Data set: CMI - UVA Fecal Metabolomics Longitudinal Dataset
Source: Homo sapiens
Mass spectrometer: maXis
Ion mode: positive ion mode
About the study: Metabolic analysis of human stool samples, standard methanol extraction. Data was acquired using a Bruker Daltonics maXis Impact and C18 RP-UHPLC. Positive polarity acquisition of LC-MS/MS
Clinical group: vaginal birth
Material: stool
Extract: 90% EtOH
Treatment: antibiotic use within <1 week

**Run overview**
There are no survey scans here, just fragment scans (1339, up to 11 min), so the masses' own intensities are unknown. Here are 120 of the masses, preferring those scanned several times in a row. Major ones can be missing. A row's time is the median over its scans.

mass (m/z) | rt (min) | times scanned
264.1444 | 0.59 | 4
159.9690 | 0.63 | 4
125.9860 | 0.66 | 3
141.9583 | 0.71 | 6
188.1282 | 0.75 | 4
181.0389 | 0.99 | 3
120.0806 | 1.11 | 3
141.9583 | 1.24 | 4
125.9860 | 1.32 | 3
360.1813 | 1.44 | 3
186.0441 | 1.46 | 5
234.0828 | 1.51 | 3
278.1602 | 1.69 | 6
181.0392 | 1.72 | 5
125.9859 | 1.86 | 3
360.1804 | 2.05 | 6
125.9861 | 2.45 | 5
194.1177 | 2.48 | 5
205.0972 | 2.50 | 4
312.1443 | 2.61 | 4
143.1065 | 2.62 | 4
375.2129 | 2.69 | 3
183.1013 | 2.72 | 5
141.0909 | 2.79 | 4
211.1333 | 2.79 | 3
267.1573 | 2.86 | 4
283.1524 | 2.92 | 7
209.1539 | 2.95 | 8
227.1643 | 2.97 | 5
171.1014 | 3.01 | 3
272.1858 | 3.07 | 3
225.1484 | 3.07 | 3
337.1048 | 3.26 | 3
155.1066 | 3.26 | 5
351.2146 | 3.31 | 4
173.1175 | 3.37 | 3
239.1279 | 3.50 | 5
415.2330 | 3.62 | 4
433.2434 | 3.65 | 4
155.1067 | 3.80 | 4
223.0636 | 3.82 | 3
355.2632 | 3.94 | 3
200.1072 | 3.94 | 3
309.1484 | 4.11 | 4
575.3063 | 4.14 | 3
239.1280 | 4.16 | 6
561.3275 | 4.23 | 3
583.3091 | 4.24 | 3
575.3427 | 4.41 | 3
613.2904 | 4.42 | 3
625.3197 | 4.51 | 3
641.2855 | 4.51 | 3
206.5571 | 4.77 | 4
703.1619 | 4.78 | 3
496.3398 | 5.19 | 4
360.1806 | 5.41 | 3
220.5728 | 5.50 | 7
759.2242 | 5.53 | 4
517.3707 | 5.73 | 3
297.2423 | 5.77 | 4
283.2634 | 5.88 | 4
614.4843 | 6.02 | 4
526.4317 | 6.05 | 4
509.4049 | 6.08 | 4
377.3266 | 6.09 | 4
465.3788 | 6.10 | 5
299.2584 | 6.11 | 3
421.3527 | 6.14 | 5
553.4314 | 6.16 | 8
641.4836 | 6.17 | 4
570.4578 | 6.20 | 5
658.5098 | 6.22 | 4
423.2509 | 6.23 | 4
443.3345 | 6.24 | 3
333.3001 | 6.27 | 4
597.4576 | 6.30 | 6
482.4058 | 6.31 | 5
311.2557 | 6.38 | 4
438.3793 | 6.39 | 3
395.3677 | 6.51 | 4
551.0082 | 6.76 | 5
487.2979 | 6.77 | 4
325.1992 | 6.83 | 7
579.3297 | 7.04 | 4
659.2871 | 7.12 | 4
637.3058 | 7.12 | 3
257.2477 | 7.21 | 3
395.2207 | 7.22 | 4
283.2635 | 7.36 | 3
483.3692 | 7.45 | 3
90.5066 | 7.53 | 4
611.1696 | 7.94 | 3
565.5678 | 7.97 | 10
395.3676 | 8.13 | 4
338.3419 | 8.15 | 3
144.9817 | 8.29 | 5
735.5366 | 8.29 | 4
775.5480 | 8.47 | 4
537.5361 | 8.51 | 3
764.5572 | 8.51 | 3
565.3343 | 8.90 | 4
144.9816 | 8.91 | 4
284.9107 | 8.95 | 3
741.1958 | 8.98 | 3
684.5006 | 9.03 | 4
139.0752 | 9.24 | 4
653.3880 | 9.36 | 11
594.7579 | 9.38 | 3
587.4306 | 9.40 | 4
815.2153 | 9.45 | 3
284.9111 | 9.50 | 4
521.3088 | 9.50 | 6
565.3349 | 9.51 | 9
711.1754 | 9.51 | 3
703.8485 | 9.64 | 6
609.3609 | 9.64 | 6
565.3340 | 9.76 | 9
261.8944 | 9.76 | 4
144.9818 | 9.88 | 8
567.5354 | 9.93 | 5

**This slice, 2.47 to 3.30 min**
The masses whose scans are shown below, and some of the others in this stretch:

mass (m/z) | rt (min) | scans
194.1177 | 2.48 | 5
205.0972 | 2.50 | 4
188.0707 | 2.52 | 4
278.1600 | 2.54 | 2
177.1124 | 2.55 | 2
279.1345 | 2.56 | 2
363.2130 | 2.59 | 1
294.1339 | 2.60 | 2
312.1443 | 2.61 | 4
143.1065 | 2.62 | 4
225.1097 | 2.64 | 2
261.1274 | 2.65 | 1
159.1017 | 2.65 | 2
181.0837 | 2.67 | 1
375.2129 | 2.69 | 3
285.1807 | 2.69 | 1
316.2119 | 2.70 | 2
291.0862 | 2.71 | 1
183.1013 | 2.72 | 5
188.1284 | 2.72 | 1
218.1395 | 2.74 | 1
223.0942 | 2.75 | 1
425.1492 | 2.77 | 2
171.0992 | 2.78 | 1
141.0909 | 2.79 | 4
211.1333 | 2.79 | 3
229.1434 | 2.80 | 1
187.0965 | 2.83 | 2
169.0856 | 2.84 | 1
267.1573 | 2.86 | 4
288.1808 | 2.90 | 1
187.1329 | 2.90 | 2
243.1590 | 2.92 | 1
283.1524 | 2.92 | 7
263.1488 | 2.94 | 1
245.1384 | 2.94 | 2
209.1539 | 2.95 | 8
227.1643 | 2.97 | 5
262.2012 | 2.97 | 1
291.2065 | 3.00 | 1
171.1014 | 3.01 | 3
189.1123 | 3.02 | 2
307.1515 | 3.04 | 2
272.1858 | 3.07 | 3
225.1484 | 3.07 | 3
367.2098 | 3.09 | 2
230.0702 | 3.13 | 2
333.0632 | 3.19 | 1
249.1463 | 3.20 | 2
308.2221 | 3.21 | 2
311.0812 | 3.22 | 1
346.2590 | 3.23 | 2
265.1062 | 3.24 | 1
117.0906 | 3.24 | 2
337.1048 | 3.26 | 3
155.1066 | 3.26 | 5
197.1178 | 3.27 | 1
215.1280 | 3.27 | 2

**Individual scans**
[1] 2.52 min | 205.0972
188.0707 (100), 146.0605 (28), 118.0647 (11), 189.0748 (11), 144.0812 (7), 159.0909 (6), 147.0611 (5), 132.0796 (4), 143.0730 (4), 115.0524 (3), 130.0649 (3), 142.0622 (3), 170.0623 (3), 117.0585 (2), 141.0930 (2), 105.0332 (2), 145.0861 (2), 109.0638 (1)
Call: Putatively Tryptophan (C11H12N2O2, [M+H]+): NC(Cc1c[nH]c2ccccc12)C(=O)O Alternative with the same formula: O=C(O)CNCc1c[nH]c2ccccc12. Belongs to Indoles and derivatives.
Fragment ions: 188.0707: C11H10NO2+ (loss of NH3) | 159.0909: C10H11N2+ (loss of CH2O2) | 146.0605: C9H8NO+ (loss of C2H5NO) | 144.0812: C10H10N+ (loss of CH3NO2) | 132.0796: C9H10N+ (loss of C2H3NO2) | 130.0649: C9H8N+ (loss of C2H5NO2) | 118.0647: C8H8N+ (loss of C3H5NO2)

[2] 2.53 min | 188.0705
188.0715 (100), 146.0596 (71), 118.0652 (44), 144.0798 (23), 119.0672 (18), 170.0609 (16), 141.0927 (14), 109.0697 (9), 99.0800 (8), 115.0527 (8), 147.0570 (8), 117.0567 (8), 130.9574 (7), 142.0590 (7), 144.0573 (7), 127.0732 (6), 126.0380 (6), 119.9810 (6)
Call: Comes out with scan 1, and the two masses fit one molecule, C11H12N2O2, as [M+H]+ there and [M+H-NH3]+ here. So this ion is probably C11H10NO2+.
Fragment ions: 188.0715: precursor | 170.0609: C11H8NO+ (loss of H2O) | 146.0596: C9H8NO+ (loss of C2H2O) | 144.0798: C10H10N+ (loss of CO2) | 118.0652: C8H8N+ (loss of C3H2O2) | 117.0567: C8H7N+•

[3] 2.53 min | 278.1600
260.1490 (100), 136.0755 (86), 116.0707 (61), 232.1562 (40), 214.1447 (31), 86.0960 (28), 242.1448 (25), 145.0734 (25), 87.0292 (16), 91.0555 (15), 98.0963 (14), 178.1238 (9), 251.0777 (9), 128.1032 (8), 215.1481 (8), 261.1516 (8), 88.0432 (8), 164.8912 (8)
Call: Likely formula C12H23NO6 ([M+H]+, ion C12H24NO6+). (p = 0.90).
Fragment ions: 260.1490: C12H22NO5+ (loss of H2O) | 214.1447: C11H20NO3+ (loss of CH2O2 + H2O) | 136.0755: C8H10NO+ | 116.0707: C5H10NO2+ | 98.0963: C6H12N+ | 86.0960: C5H12N+

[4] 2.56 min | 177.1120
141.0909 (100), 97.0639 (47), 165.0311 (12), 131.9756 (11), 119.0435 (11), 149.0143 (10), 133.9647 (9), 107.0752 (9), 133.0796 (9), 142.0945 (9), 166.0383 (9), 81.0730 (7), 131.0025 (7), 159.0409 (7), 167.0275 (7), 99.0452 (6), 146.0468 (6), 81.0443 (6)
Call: Likely formula C8H16O4 ([M+H]+, ion C8H17O4+). (p = 0.93).
Candidates for C8H16O4 [M+H]+, with the chance of each: 2,3,5,6-tetramethyl-1,4-dioxane-2,5-diol, CC1OC(C)(O)C(C)OC1(C)O 6% | 3-hydroxy-3-(2-hydroxyethyl)-4-methylpentanoic acid, CC(C)C(O)(CCO)CC(=O)O 4% | none of these 90%
Fragment ions: 141.0909: C8H13O2+ (loss of 2 H2O) | 97.0639: C6H9O+

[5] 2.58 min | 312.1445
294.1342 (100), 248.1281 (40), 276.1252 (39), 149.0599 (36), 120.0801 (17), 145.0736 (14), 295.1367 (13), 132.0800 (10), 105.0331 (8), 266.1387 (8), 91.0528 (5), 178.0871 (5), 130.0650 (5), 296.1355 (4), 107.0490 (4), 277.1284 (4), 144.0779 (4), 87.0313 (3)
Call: Likely formula C15H21NO6 ([M+H]+, ion C15H22NO6+). (p = 0.98).
Candidates for C15H21NO6 [M+H]+, with the chance of each: CC1OC(O)(CNC(Cc2ccccc2)C(=O)O)C(O)C1O (in silico) 13% | none of these 87%
Fragment ions: 294.1342: C15H20NO5+ (loss of H2O) | 266.1387: C14H20NO4+ (loss of CH2O2) | 248.1281: C14H18NO3+ (loss of CH2O2 + H2O) | 178.0871: C10H12NO2+ | 149.0599: C9H9O2+ | 132.0800: C9H10N+ | 130.0650: C9H8N+ | 120.0801: C8H10N+ | 107.0490: C7H7O+ | 105.0331: C7H5O+

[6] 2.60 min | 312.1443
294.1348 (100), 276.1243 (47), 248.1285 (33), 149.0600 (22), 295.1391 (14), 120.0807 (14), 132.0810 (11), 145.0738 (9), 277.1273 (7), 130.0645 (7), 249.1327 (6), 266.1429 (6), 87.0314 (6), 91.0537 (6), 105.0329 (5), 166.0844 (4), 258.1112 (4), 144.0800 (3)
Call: Likely formula C15H21NO6 ([M+H]+, ion C15H22NO6+). (p = 0.99).
Candidates for C15H21NO6 [M+H]+, with the chance of each: CC1OC(O)(CNC(Cc2ccccc2)C(=O)O)C(O)C1O (in silico) 13% | none of these 87%
Fragment ions: 294.1348: C15H20NO5+ (loss of H2O) | 276.1243: C15H18NO4+ (loss of 2 H2O) | 258.1112: C15H16NO3+ (loss of 3 H2O) | 248.1285: C14H18NO3+ (loss of CH2O2 + H2O) | 149.0600: C9H9O2+ | 132.0810: C9H10N+ | 130.0645: C9H8N+ | 120.0807: C8H10N+ | 105.0329: C7H5O+ | 91.0537: C7H7+

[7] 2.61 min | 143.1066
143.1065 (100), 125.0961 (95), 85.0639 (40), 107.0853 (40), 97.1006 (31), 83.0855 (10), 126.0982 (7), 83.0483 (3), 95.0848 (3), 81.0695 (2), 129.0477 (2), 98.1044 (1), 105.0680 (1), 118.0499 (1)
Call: Ion formula C8H15O2+; adduct and structure open. (p = 1.00).
Fragment ions: 143.1065: precursor | 125.0961: C8H13O+ (loss of H2O) | 107.0853: C8H11+ (loss of 2 H2O) | 97.1006: C7H13+ (loss of CH2O2) | 85.0639: C5H9O+ (loss of C3H6O) | 83.0855: C6H11+ (loss of C2H4O2)

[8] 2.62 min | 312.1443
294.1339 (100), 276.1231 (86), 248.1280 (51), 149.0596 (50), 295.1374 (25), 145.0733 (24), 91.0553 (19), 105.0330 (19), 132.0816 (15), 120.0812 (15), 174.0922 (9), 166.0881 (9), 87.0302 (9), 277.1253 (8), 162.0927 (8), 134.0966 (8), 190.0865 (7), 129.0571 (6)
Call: Likely formula C15H21NO6 ([M+H]+, ion C15H22NO6+). (p = 0.97).
Candidates for C15H21NO6 [M+H]+, with the chance of each: CC1OC(O)(CNC(Cc2ccccc2)C(=O)O)C(O)C1O (in silico) 13% | none of these 87%
Fragment ions: 294.1339: C15H20NO5+ (loss of H2O) | 276.1231: C15H18NO4+ (loss of 2 H2O) | 248.1280: C14H18NO3+ (loss of CH2O2 + H2O) | 190.0865: C11H12NO2+ | 174.0922: C11H12NO+ | 149.0596: C9H9O2+ | 134.0966: C9H12N+ | 132.0816: C9H10N+ | 120.0812: C8H10N+ | 105.0330: C7H5O+

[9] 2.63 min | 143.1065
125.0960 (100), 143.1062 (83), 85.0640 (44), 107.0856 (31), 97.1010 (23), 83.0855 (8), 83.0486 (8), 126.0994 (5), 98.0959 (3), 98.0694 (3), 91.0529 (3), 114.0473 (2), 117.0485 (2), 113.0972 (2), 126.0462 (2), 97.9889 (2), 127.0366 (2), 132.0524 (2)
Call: Ion formula C8H15O2+; adduct and structure open. (p = 1.00). Likely class: Lactones.
Fragment ions: 143.1062: precursor | 125.0960: C8H13O+ (loss of H2O) | 107.0856: C8H11+ (loss of 2 H2O) | 97.1010: C7H13+ (loss of CH2O2) | 85.0640: C5H9O+ (loss of C3H6O) | 83.0855: C6H11+ (loss of C2H4O2) | 83.0486: C5H7O+ (loss of C3H8O)

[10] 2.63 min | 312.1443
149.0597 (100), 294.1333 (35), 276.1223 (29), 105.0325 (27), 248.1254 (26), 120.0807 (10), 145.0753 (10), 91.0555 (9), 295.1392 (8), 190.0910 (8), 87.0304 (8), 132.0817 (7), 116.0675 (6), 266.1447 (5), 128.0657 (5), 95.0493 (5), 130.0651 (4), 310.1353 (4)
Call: Likely formula C15H21NO6 ([M+H]+, ion C15H22NO6+). (p = 0.86).
Fragment ions: 294.1333: C15H20NO5+ (loss of H2O) | 276.1223: C15H18NO4+ (loss of 2 H2O) | 149.0597: C9H9O2+ | 130.0651: C9H8N+ | 120.0807: C8H10N+ | 105.0325: C7H5O+ | 95.0493: C6H7O+

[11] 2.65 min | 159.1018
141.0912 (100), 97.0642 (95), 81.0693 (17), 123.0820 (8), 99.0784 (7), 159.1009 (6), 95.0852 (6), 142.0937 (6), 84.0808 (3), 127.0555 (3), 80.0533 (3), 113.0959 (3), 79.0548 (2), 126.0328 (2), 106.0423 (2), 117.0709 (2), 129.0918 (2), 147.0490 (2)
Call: Likely formula C8H14O3 ([M+H]+, ion C8H15O3+). (p = 0.97).
Candidates for C8H14O3 [M+H]+, with the chance of each: 7-keto-n-caprylic acid, CC(=O)CCCCCC(=O)O 10% | none of these 90%
Fragment ions: 159.1009: precursor | 141.0912: C8H13O2+ (loss of H2O) | 97.0642: C6H9O+ (loss of C2H6O2) | 95.0852: C7H11+ (loss of CH2O2 + H2O) | 81.0693: C6H9+ (loss of C2H6O3)

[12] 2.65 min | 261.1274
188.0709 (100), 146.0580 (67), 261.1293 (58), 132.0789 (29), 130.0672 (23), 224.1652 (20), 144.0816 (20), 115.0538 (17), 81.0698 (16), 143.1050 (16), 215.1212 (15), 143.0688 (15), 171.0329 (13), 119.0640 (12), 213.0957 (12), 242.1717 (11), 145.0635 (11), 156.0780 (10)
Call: Precursor loses CH2O2 to 215.1212. Small ions: 115.0538 C9H7+, 81.0698 C6H9+.

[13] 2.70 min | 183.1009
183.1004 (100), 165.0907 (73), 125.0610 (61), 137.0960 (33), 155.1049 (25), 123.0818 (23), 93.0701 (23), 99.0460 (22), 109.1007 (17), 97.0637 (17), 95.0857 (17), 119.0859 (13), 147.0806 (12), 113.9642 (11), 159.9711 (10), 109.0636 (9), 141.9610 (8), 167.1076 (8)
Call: Ion formula C10H15O3+; adduct and structure open. (p = 1.00).
Fragment ions: 183.1004: precursor | 165.0907: C10H13O2+ (loss of H2O) | 147.0806: C10H11O+ (loss of 2 H2O) | 137.0960: C9H13O+ (loss of CH2O2) | 119.0859: C9H11+ (loss of CH2O2 + H2O) | 109.1007: C8H13+ (loss of C2H2O3) | 109.0636: C7H9O+ (loss of C3H6O2) | 97.0637: C6H9O+ (loss of C4H6O2) | 95.0857: C7H11+ (loss of C3H4O3) | 93.0701: C7H9+ (loss of C3H6O3)

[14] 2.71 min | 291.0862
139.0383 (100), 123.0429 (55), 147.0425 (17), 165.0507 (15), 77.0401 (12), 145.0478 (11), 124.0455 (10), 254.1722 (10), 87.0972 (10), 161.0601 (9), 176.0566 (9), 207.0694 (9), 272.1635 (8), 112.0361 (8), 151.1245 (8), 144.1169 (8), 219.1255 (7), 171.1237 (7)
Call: Ion formula C15H15O6+; adduct and structure open. (p = 1.00). Likely class: Flavonoids.
Candidates for C15H14O6 [M+H]+, with the chance of each: epicatechin, Oc1cc(O)c2c(c1)OC(c1ccc(O)c(O)c1)C(O)C2 25% | 3`,4,4`,5,7-Pentahydroxyflavan, Oc1cc(O)c2c(c1)OC(c1ccc(O)c(O)c1)CC2O 4% | none of these 71%
Fragment ions: 161.0601: C10H9O2+ | 139.0383: C7H7O3+ | 123.0429: C7H7O2+

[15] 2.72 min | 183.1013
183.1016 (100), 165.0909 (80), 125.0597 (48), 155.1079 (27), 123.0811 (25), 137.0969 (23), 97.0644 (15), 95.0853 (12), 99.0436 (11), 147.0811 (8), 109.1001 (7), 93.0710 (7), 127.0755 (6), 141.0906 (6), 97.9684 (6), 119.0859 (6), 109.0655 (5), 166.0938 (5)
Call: Likely formula C10H14O3 ([M+H]+, ion C10H15O3+). (p = 0.94).
Fragment ions: 183.1016: precursor | 165.0909: C10H13O2+ (loss of H2O) | 147.0811: C10H11O+ (loss of 2 H2O) | 141.0906: C8H13O2+ (loss of C2H2O) | 137.0969: C9H13O+ (loss of CH2O2) | 127.0755: C7H11O2+ (loss of C3H4O) | 125.0597: C7H9O2+ (loss of C3H6O) | 123.0811: C8H11O+ (loss of C2H4O2) | 119.0859: C9H11+ (loss of CH2O2 + H2O) | 109.1001: C8H13+ (loss of C2H2O3) | 109.0655: C7H9O+ (loss of C3H6O2) | 99.0436: C5H7O2+ (loss of C5H8O) | 97.0644: C6H9O+ (loss of C4H6O2) | 95.0853: C7H11+ (loss of C3H4O3)

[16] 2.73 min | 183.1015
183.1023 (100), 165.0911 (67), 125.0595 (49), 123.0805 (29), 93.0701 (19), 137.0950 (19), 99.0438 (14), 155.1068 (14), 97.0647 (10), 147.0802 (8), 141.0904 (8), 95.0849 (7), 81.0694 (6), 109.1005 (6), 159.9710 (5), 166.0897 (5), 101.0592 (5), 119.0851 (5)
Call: Ion formula C10H15O3+; adduct and structure open. (p = 1.00).
Fragment ions: 183.1023: precursor | 165.0911: C10H13O2+ (loss of H2O) | 155.1068: C9H15O2+ (loss of CO) | 147.0802: C10H11O+ (loss of 2 H2O) | 141.0904: C8H13O2+ (loss of C2H2O) | 137.0950: C9H13O+ (loss of CH2O2) | 125.0595: C7H9O2+ (loss of C3H6O) | 123.0805: C8H11O+ (loss of C2H4O2) | 119.0851: C9H11+ (loss of CH2O2 + H2O) | 109.1005: C8H13+ (loss of C2H2O3) | 101.0592: C5H9O2+ (loss of C5H6O) | 99.0438: C5H7O2+ (loss of C5H8O) | 97.0647: C6H9O+ (loss of C4H6O2) | 95.0849: C7H11+ (loss of C3H4O3) | 93.0701: C7H9+ (loss of C3H6O3) | 81.0694: C6H9+

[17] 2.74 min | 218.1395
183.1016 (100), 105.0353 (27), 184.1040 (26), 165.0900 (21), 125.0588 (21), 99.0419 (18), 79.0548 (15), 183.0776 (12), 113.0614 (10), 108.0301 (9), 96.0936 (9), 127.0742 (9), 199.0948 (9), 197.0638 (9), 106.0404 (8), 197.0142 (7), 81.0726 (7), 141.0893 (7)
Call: Ion formula C10H20NO4+; adduct and structure open. (p = 0.95).
Fragment ions: 183.1016: C10H15O3+ (loss of H2O + NH3) | 165.0900: C10H13O2+ (loss of 2 H2O + NH3) | 127.0742: C7H11O2+ (loss of C3H9NO2) | 125.0588: C7H9O2+ | 79.0548: C6H7+

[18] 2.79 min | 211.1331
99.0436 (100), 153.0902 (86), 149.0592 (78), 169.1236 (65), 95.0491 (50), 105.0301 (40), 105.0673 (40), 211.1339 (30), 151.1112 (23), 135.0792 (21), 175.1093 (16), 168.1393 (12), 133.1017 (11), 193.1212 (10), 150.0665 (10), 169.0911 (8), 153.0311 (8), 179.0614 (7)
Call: Likely formula C12H18O3 ([M+H]+, ion C12H19O3+). (p = 0.93).
Fragment ions: 211.1339: precursor | 193.1212: C12H17O2+ (loss of H2O) | 153.0902: C9H13O2+ (loss of C3H6O) | 151.1112: C10H15O+ (loss of C2H4O2) | 149.0592: C9H9O2+ | 133.1017: C10H13+ (loss of C2H6O3) | 99.0436: C5H7O2+ | 95.0491: C6H7O+

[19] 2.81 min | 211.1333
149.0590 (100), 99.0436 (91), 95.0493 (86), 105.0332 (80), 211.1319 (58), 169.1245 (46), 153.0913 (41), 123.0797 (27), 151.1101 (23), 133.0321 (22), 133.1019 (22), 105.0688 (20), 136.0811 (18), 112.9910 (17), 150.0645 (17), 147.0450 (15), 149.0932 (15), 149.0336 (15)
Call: Ion formula C12H19O3+; adduct and structure open. (p = 0.98).
Fragment ions: 211.1319: precursor | 153.0913: C9H13O2+ (loss of C3H6O) | 149.0590: C9H9O2+ | 133.1019: C10H13+ (loss of C2H6O3) | 123.0797: C8H11O+ (loss of C4H8O2) | 105.0688: C8H9+ | 105.0332: C7H5O+ | 99.0436: C5H7O2+ | 95.0493: C6H7O+

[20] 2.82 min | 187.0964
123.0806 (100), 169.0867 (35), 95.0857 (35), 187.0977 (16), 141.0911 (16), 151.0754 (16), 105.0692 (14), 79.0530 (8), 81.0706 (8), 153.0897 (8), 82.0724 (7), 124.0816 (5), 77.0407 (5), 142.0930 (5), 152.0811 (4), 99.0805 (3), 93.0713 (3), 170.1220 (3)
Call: Likely formula C9H14O4 ([M+H]+, ion C9H15O4+). (p = 0.94).
Candidates for C9H14O4 [M+H]+, with the chance of each: 3-(7-oxooxepan-2-yl)propanoic acid, O=C(O)CCC1CCCCC(=O)O1 6% | none of these 94%
Fragment ions: 187.0977: precursor | 169.0867: C9H13O3+ (loss of H2O) | 151.0754: C9H11O2+ (loss of 2 H2O) | 141.0911: C8H13O2+ (loss of CH2O2) | 123.0806: C8H11O+ (loss of CH2O2 + H2O) | 105.0692: C8H9+ | 95.0857: C7H11+ (loss of C2H4O4) | 81.0706: C6H9+

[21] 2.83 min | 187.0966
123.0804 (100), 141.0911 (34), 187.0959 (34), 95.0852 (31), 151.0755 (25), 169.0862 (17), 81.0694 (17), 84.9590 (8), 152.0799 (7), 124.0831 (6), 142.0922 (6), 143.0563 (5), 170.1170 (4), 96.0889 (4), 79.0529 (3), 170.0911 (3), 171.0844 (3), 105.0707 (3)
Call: Likely formula C9H14O4 ([M+H]+, ion C9H15O4+). (p = 0.91).
Fragment ions: 187.0959: precursor | 169.0862: C9H13O3+ (loss of H2O) | 151.0755: C9H11O2+ (loss of 2 H2O) | 141.0911: C8H13O2+ (loss of CH2O2) | 123.0804: C8H11O+ (loss of CH2O2 + H2O) | 95.0852: C7H11+ (loss of C2H4O4) | 81.0694: C6H9+

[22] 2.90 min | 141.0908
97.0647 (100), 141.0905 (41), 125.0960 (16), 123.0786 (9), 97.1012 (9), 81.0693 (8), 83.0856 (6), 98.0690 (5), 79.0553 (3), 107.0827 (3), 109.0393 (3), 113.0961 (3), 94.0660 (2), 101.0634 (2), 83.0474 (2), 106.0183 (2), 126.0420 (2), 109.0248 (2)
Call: Ion formula C8H13O2+; adduct and structure open. (p = 0.99).
Fragment ions: 141.0905: precursor | 97.1012: C7H13+ (loss of CO2) | 97.0647: C6H9O+ (loss of C2H4O) | 83.0856: C6H11+ (loss of C2H2O2) | 81.0693: C6H9+ (loss of C2H4O2)

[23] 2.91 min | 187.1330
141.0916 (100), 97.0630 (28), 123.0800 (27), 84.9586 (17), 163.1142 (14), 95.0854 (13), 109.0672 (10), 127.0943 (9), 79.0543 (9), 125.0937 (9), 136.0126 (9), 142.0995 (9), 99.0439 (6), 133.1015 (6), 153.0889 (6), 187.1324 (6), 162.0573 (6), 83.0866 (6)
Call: Likely formula C10H18O3 ([M+H]+, ion C10H19O3+). (p = 0.92).
Fragment ions: 187.1324: precursor | 141.0916: C8H13O2+ (loss of C2H6O) | 133.1015: C10H13+ (loss of 3 H2O) | 123.0800: C8H11O+ | 99.0439: C5H7O2+ (loss of C5H12O) | 95.0854: C7H11+ (loss of C3H8O3) | 79.0543: C6H7+

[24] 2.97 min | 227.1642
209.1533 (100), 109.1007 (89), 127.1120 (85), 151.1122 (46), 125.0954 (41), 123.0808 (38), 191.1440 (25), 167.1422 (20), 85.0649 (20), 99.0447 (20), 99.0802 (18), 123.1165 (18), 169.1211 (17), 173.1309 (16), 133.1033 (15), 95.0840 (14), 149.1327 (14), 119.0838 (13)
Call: Ion formula C13H23O3+; adduct and structure open. (p = 1.00).
Fragment ions: 209.1533: C13H21O2+ (loss of H2O) | 191.1440: C13H19O+ (loss of 2 H2O) | 169.1211: C10H17O2+ (loss of C3H6O) | 167.1422: C11H19O+ (loss of C2H4O2) | 151.1122: C10H15O+ (loss of C3H8O2) | 149.1327: C11H17+ (loss of C2H6O3) | 127.1120: C8H15O+ | 125.0954: C8H13O+ | 123.1165: C9H15+ | 123.0808: C8H11O+ | 109.1007: C8H13+ | 99.0802: C6H11O+ | 99.0447: C5H7O2+ | 85.0649: C5H9O+

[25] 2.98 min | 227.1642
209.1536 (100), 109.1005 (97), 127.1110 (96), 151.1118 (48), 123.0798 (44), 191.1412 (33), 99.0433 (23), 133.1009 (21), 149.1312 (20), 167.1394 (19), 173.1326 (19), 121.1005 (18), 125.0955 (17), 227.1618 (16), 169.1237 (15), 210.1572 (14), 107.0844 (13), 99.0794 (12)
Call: Ion formula C13H23O3+; adduct and structure open. (p = 1.00).
Fragment ions: 227.1618: precursor | 209.1536: C13H21O2+ (loss of H2O) | 173.1326: C13H17+ (loss of 3 H2O) | 151.1118: C10H15O+ (loss of C3H8O2) | 133.1009: C10H13+ | 127.1110: C8H15O+ | 125.0955: C8H13O+ | 123.0798: C8H11O+ | 121.1005: C9H13+ | 109.1005: C8H13+ | 107.0844: C8H11+ | 99.0794: C6H11O+ | 99.0433: C5H7O2+

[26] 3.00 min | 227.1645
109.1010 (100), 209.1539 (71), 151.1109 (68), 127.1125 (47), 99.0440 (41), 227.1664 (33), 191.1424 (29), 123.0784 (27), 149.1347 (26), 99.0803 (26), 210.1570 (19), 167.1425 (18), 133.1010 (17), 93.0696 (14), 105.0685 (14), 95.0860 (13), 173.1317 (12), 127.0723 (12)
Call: Ion formula C13H23O3+; adduct and structure open. (p = 1.00).
Fragment ions: 227.1664: precursor | 209.1539: C13H21O2+ (loss of H2O) | 191.1424: C13H19O+ (loss of 2 H2O) | 173.1317: C13H17+ (loss of 3 H2O) | 167.1425: C11H19O+ (loss of C2H4O2) | 151.1109: C10H15O+ (loss of C3H8O2) | 133.1010: C10H13+ | 127.1125: C8H15O+ | 109.1010: C8H13+ | 99.0803: C6H11O+ | 99.0440: C5H7O2+ | 95.0860: C7H11+ | 93.0696: C7H9+

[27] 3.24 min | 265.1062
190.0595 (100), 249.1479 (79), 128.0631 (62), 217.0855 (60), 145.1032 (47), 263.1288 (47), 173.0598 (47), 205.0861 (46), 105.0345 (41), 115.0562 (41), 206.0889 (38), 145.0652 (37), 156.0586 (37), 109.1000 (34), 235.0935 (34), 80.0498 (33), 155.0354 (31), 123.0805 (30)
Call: Best ion formula, uncertain: C14H17O5+. A better scan would help confirm this. Much of the strong signal is not assigned to this ion.

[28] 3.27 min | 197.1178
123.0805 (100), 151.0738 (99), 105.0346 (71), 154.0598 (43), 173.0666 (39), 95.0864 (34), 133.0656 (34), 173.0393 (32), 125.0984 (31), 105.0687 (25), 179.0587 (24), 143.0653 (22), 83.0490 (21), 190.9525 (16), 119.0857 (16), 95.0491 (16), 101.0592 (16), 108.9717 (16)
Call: Likely formula C11H16O3 ([M+H]+, ion C11H17O3+). Much of the strong signal is not assigned to this ion.

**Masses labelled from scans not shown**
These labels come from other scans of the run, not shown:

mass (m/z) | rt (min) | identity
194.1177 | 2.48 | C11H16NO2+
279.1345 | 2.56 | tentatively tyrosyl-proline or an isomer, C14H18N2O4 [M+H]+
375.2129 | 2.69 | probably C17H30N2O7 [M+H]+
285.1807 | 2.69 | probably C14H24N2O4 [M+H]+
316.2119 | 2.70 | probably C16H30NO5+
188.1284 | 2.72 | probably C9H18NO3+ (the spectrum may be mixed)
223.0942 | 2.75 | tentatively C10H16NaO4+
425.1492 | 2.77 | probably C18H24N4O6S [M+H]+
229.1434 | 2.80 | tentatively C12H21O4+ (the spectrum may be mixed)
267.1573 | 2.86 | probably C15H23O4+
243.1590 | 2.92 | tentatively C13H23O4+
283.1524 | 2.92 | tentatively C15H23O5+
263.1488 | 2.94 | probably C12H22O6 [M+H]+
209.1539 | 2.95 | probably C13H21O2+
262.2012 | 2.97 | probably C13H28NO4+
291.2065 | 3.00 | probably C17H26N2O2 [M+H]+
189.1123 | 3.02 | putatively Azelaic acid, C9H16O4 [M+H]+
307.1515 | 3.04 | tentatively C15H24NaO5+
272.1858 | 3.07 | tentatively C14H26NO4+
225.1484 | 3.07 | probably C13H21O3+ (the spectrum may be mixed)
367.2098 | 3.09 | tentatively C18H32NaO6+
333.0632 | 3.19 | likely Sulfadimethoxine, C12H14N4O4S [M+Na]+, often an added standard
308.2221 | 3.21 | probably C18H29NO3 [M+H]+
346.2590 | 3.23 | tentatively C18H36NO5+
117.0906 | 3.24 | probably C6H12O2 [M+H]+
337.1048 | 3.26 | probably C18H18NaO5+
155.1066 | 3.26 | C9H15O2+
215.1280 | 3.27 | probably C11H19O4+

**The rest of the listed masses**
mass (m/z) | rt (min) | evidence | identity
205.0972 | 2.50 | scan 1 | putatively Tryptophan or an isomer, C11H12N2O2 [M+H]+
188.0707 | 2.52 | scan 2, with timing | probably [M+H-NH3]+ of the molecule that gives 205.0972 (putatively Tryptophan or an isomer)
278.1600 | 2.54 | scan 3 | probably C12H23NO6 [M+H]+
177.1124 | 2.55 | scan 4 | probably C8H16O4 [M+H]+
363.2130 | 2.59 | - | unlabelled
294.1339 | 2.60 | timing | probably [M+H-H2O]+ of the molecule that gives 312.1443 (C15H21NO6)
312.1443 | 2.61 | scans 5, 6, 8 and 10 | probably C15H21NO6 [M+H]+
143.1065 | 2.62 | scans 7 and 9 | C8H15O2+
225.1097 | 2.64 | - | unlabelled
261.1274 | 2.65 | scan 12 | unlabelled
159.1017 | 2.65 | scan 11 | probably C8H14O3 [M+H]+
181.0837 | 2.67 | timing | probably [M+Na]+ of the molecule that gives 159.1017 (C8H14O3)
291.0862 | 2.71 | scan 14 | C15H15O6+
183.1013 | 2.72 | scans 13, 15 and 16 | probably C10H14O3 [M+H]+
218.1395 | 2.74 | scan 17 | C10H20NO4+
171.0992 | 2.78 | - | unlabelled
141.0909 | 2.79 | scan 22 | C8H13O2+
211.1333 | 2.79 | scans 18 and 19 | probably C12H18O3 [M+H]+
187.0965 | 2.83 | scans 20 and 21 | probably C9H14O4 [M+H]+
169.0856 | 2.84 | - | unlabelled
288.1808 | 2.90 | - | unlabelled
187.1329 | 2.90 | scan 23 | probably C10H18O3 [M+H]+
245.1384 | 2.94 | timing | probably [M+H-H2O]+ of the molecule that gives 263.1488 (C12H22O6)
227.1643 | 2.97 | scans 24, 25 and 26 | C13H23O3+
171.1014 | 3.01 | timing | probably [M+H-H2O]+ of the molecule that gives 189.1123 (putatively Azelaic acid)
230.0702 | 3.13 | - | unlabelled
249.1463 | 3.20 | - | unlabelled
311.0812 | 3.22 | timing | probably [M+H]+ of the molecule that gives 333.0632 (likely Sulfadimethoxine), often an added standard
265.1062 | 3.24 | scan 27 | tentatively C14H17O5+ (the spectrum may be mixed)
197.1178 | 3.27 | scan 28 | probably C11H16O3 [M+H]+ (the spectrum may be mixed)

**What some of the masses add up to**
- At 2.50 min, 2 masses probably come from one molecule, putatively Tryptophan or an isomer (C11H12N2O2): 205.0972 [M+H]+ and 188.0707 [M+H-NH3]+.
- At 2.61 min, 2 masses probably come from one molecule, C15H21NO6: 312.1443 [M+H]+ and 294.1339 [M+H-H2O]+.
- At 2.65 min, 2 masses probably come from one molecule, C8H14O3: 159.1017 [M+H]+ and 181.0837 [M+Na]+.
- At 2.94 min, 2 masses probably come from one molecule, C12H22O6: 263.1488 [M+H]+ and 245.1384 [M+H-H2O]+.
- At 3.02 min, 2 masses probably come from one molecule, putatively Azelaic acid (C9H16O4): 189.1123 [M+H]+ and 171.1014 [M+H-H2O]+.
- At 3.19 min, 2 masses probably come from one molecule, likely Sulfadimethoxine (C12H14N4O4S), often an added standard: 333.0632 [M+Na]+ and 311.0812 [M+H]+.